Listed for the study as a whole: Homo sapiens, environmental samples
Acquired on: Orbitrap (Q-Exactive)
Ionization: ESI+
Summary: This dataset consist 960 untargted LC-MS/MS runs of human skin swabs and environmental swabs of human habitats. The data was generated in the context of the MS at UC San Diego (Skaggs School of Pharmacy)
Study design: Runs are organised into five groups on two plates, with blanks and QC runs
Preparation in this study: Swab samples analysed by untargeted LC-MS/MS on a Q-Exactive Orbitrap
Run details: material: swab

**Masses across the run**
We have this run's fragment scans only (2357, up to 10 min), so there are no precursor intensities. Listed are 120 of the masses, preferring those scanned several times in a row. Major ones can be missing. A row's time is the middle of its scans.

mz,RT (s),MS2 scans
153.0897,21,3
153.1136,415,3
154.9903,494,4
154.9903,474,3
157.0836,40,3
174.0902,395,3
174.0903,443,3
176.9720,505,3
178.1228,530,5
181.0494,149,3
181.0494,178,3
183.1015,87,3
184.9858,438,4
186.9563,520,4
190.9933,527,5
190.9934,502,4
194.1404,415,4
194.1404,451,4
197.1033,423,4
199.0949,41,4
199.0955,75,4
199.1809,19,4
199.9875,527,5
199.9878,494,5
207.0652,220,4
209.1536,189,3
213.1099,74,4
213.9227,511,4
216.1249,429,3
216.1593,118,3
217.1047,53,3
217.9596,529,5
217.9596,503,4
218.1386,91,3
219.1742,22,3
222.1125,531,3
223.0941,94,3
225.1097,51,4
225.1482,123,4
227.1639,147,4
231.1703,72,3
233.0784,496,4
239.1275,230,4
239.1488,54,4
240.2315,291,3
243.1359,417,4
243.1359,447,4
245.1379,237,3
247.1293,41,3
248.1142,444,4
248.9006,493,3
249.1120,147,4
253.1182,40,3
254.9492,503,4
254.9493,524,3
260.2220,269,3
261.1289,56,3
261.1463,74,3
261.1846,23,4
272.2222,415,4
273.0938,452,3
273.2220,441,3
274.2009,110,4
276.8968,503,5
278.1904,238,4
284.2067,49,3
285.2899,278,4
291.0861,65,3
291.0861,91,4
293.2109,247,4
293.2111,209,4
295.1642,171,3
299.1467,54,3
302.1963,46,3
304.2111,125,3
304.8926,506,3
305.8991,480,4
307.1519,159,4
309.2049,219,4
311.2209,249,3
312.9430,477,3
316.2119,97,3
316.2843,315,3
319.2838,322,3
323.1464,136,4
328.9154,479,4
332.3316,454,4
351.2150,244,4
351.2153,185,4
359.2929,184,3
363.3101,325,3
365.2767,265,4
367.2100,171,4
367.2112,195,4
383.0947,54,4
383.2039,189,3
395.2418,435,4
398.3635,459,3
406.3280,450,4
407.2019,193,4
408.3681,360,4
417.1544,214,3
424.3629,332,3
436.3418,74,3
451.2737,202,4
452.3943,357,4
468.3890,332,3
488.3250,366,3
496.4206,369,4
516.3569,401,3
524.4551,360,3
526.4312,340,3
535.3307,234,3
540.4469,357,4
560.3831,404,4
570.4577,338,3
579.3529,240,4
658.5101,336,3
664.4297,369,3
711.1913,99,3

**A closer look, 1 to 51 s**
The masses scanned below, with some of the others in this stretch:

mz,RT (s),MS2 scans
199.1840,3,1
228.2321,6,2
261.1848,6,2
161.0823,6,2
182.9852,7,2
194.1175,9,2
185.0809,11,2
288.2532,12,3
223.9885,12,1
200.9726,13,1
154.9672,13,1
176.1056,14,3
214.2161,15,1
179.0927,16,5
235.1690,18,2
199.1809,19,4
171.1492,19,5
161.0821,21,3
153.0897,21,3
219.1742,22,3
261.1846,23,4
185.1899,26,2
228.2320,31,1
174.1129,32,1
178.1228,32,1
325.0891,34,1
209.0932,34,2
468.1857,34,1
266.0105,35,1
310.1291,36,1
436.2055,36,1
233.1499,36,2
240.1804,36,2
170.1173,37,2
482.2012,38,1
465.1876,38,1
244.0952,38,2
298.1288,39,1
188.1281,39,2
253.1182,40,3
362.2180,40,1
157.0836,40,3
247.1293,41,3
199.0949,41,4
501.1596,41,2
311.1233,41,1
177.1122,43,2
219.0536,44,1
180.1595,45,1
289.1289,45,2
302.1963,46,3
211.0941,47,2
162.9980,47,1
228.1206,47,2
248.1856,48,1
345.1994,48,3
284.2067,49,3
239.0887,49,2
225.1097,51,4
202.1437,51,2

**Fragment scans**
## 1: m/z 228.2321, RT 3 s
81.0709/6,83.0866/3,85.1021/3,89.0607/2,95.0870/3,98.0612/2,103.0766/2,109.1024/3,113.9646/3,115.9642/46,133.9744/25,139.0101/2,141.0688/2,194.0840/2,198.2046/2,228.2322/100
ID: The ion is C14H30NO+. This scan alone may not settle the call.

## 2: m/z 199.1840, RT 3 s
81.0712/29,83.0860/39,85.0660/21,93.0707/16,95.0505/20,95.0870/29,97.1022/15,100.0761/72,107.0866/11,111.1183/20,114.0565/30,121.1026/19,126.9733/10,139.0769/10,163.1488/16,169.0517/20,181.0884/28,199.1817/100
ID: Unassigned.

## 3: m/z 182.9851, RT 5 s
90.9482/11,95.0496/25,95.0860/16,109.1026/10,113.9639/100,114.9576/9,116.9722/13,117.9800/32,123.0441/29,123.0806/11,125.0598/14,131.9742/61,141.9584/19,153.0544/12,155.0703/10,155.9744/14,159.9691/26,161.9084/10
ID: Probably not a sample metabolite as such: iron adduct ion, FeC5H7N2O2+. (p = 0.78)

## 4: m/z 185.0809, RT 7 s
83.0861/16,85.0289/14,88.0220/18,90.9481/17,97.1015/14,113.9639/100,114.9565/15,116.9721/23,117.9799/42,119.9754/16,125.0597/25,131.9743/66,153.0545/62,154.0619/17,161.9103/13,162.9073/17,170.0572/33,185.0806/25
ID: Ion C9H13O4+, likely [M+H]+ of C9H12O4; structure open. Some main peaks are unassigned, so the spectrum may be mixed.

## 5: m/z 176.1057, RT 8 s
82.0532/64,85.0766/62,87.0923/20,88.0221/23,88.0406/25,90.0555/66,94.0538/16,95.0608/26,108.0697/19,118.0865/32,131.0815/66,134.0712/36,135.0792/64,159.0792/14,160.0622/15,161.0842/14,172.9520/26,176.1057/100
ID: Losses from the precursor: NH3 to 159.0792. Small ions: 134.0712 C7H8N3+.

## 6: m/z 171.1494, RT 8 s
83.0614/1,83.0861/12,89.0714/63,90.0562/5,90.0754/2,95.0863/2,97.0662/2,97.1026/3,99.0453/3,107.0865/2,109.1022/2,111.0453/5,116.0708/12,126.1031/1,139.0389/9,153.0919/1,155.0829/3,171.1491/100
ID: Ion C9H19N2O+, likely [M+H]+ of C9H18N2O; structure open. (p = 0.88).
Peaks: 83.0861 C6H11+ (C3H8N2O lost) | 89.0714 C3H9N2O+ (C6H10 lost) | 171.1491 C9H19N2O+ (precursor)
Structure candidates for C9H18N2O [M+H]+, most likely first: 24% 3-Cyclohexyl-1,1-dimethylurea, CN(C)C(=O)NC1CCCCC1 | 5% 1-Cyclohexyl-3-ethylurea, CCNC(=O)NC1CCCCC1 | 71% something else

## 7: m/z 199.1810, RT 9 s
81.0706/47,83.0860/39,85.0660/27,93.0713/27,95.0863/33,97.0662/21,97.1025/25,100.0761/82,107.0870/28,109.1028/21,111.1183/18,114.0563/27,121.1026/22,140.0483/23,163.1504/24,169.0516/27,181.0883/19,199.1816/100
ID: Best ion formula, uncertain: C11H23N2O+. The call may need more than this one scan.

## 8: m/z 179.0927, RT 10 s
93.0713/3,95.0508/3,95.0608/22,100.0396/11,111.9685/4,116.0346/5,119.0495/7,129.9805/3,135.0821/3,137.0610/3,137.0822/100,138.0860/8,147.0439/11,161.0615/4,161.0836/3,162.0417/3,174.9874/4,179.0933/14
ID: Best ion formula, uncertain: C8H11N4O+. (p = 0.80).
Peaks: 95.0608 C5H7N2+ (C3H4N2O lost) | 137.0822 C6H9N4+ (C2H2O lost) | 179.0933 C8H11N4O+ (precursor)

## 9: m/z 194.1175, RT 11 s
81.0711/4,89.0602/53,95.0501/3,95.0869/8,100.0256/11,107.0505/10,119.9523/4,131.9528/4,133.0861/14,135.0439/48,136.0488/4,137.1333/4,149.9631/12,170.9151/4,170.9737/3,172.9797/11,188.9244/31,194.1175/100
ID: The ion is C11H16NO2+. This scan alone may not settle the call. (p = 0.96).
Peaks: 95.0501 C6H7O+ (C5H9NO lost) | 135.0439 C8H7O2+ (C3H9N lost) | 194.1175 C11H16NO2+ (precursor)

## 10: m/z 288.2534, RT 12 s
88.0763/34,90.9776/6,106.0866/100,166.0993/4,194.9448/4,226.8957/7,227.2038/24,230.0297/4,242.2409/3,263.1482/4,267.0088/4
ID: Formula candidates: C16H34NO3+, score 0.57. The first would be C16H33NO3 as [M+H]+. Assuming C16H34NO3+: fragment formulas: 106.0866 C4H12NO2+, 88.0763 C4H10NO+.

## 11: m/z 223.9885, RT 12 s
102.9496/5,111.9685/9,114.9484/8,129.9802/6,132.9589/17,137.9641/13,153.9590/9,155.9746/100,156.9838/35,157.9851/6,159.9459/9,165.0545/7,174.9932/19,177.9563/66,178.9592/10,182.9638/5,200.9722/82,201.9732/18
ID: Reads as inorganic or metal-containing ion. (p = 0.80)

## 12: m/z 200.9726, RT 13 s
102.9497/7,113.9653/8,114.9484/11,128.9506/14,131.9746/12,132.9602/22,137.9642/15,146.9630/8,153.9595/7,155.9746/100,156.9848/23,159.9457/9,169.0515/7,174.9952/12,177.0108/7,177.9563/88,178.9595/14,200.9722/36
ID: Reads as inorganic or metal-containing ion. (p = 0.80)

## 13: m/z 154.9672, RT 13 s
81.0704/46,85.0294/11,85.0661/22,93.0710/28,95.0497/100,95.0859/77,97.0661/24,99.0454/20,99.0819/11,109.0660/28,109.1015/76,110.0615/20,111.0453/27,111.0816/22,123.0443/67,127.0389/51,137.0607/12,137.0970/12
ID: Not annotated.

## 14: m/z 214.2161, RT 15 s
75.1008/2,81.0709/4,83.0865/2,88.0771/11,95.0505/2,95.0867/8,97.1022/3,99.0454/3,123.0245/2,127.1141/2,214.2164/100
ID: Best ion formula, uncertain: C13H28NO+. This scan alone may not settle the call.

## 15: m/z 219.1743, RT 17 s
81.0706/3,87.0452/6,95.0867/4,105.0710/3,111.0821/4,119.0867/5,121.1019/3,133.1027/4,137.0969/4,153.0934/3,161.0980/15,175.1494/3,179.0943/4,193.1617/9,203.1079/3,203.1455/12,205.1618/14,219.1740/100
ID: Best ion formula, uncertain: C15H23O+.

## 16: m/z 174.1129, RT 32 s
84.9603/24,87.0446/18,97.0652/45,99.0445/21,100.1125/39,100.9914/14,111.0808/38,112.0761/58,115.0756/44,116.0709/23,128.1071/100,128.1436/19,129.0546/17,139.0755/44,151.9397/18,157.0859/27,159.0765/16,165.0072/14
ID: The ion is C8H16NO3+. (p = 0.98).
Peaks: 87.0446 C4H7O2+ (C4H9NO lost) | 97.0652 C6H9O+ (C2H7NO2 lost) | 99.0445 C5H7O2+ (C3H9NO lost) | 111.0808 C7H11O+ (CH5NO2 lost) | 115.0756 C6H11O2+ (C2H5NO lost) | 129.0546 C6H9O3+ (C2H7N lost) | 139.0755 C8H11O2+ (H2O + NH3 lost) | 157.0859 C8H13O3+ (NH3 lost)

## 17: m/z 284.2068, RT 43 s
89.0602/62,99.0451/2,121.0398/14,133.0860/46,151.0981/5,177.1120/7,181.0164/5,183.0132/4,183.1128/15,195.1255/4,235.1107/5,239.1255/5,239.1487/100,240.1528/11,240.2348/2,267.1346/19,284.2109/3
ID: Ion C12H30NO6+, likely [M+NH4]+ of C12H26O6; structure open. This scan alone may not settle the call. (p = 0.86).
Peaks: 89.0602 C4H9O2+ | 133.0860 C6H13O3+ | 239.1487 C10H23O6+ (C2H7N lost)
Structure candidates for C12H26O6 [M+NH4]+, most likely first: 49% 3,6,9,12,15-Pentaoxaheptadecan-1-ol, CCOCCOCCOCCOCCOCCO | 51% something else

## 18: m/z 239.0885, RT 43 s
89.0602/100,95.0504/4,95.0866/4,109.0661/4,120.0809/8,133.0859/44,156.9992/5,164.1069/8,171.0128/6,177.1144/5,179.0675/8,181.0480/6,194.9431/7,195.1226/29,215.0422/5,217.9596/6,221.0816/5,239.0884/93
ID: Ion C10H16NaO5+, likely [M+Na]+ of C10H16O5; structure open. This scan alone may not settle the call. (p = 0.81).
Peaks: 89.0602 C4H9O2+ | 133.0859 C6H13O3+ | 179.0675 C8H12NaO3+ (C2H4O2 lost) | 181.0480 C7H10NaO4+ (C3H6O lost) | 239.0884 C10H16NaO5+ (precursor)

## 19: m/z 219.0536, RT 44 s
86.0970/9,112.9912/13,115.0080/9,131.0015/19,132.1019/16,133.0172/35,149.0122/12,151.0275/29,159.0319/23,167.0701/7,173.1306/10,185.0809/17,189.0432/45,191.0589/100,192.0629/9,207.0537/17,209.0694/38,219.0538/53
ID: Probably not a sample metabolite as such: iron adduct ion, FeC5H15N4O2+. This scan alone may not settle the call. (p = 0.87)

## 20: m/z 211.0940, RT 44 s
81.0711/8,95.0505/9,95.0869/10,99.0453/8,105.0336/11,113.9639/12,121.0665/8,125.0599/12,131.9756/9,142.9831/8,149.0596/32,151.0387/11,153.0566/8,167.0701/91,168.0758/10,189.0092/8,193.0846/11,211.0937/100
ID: Best ion formula, uncertain: C9H16NaO4+. This scan alone may not settle the call.

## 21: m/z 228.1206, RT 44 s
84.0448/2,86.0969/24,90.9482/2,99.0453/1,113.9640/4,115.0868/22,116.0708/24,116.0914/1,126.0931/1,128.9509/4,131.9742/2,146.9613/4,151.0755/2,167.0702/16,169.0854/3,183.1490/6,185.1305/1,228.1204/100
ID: Best ion formula, uncertain: C9H19NNaO4+. This ion alone may not settle the call.

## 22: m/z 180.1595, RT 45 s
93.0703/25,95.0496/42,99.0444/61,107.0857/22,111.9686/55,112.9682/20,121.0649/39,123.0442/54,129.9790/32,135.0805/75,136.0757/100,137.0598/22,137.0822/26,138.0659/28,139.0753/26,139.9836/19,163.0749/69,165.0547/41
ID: Unassigned.

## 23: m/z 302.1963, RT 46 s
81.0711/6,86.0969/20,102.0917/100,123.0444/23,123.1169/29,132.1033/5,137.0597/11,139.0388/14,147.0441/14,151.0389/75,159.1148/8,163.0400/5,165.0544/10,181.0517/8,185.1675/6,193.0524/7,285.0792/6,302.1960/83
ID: [M+H]+ of C15H27NO5; best candidate, uncertain: CC1(C)CC(OC(=O)CCC(=O)O)CC(C)(C)N1CCO. (p = 0.69).
Peaks: 86.0969 C5H12N+ | 102.0917 C5H12NO+ | 123.0444 C7H7O2+ | 123.1169 C9H15+ | 137.0597 C8H9O2+ | 139.0388 C7H7O3+ | 147.0441 C9H7O2+ | 151.0389 C8H7O3+ | 163.0400 C9H7O3+ | 165.0544 C9H9O3+ | 302.1960 C15H28NO5+ (precursor)
Structure candidates for C15H27NO5 [M+H]+, most likely first: 69% CC1(C)CC(OC(=O)CCC(=O)O)CC(C)(C)N1CCO | 31% something else

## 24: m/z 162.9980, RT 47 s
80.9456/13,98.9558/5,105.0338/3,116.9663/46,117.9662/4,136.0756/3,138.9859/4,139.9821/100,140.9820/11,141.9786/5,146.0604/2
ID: Reads as inorganic or metal-containing ion. (p = 0.80)

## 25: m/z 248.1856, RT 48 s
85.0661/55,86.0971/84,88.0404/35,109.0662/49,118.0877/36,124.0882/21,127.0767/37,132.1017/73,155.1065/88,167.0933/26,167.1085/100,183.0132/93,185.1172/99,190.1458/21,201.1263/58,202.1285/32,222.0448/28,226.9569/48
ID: Best ion formula, uncertain: C12H26NO4+. This scan alone may not settle the call.

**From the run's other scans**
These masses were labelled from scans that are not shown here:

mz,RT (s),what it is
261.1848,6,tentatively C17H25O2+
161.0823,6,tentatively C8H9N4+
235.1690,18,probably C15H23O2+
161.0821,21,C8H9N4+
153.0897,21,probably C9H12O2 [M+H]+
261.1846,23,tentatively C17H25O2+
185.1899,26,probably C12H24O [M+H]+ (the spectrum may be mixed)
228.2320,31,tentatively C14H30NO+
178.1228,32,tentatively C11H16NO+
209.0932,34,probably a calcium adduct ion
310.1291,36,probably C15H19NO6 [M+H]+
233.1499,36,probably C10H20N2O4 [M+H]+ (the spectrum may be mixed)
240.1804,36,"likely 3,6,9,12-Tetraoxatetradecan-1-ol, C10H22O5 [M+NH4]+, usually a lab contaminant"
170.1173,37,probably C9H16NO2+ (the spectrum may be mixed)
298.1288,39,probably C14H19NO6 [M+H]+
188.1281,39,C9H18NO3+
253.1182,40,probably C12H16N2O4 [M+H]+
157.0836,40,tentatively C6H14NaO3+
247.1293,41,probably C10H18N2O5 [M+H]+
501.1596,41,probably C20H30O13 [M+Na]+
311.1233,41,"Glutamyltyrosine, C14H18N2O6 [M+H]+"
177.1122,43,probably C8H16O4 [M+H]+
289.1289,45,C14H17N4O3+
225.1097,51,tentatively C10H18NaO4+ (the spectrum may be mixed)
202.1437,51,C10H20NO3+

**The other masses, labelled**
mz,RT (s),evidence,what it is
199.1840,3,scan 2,not assigned
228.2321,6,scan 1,probably C14H30NO+
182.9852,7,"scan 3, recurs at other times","probably an iron adduct ion (perhaps background, or a peak's tail)"
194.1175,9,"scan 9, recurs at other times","probably C11H16NO2+ (perhaps background, or a peak's tail)"
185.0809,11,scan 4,probably C9H12O4 [M+H]+ (the spectrum may be mixed)
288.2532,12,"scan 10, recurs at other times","not assigned (perhaps background, or a peak's tail)"
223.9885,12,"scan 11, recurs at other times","probably an inorganic or metal-containing ion (perhaps background, or a peak's tail)"
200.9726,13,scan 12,probably an inorganic or metal-containing ion
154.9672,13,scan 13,not assigned
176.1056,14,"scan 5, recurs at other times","not assigned (perhaps background, or a peak's tail)"
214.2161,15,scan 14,tentatively C13H28NO+
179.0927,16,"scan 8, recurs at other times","tentatively C8H11N4O+ (perhaps background, or a peak's tail)"
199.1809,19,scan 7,tentatively C11H23N2O+
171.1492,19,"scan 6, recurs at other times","probably C9H18N2O [M+H]+ (perhaps background, or a peak's tail)"
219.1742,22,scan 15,tentatively C15H23O+
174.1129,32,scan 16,C8H16NO3+
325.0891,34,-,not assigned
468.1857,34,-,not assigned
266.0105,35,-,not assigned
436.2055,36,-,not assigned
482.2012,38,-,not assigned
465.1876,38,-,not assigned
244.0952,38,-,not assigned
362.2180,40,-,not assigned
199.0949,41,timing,probably [M+Na]+ of the molecule that gives 177.1122 (C8H16O4)
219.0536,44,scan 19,probably an iron adduct ion
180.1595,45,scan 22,not assigned
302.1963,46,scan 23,"tentatively CC1(C)CC(OC(=O)CCC(=O)O)CC(C)(C)N1CCO, C15H27NO5 [M+H]+, usually a lab contaminant"
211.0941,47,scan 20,tentatively C9H16NaO4+
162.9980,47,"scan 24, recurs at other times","probably an inorganic or metal-containing ion (perhaps background, or a peak's tail)"
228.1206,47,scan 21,tentatively C9H19NNaO4+
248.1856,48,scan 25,tentatively C12H26NO4+
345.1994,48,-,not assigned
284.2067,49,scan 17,probably C12H26O6 [M+NH4]+
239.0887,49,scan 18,probably C10H16O5 [M+Na]+

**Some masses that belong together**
- At 43 s, 2 masses probably come from one molecule, C8H16O4: 177.1122 [M+H]+ and 199.0949 [M+Na]+.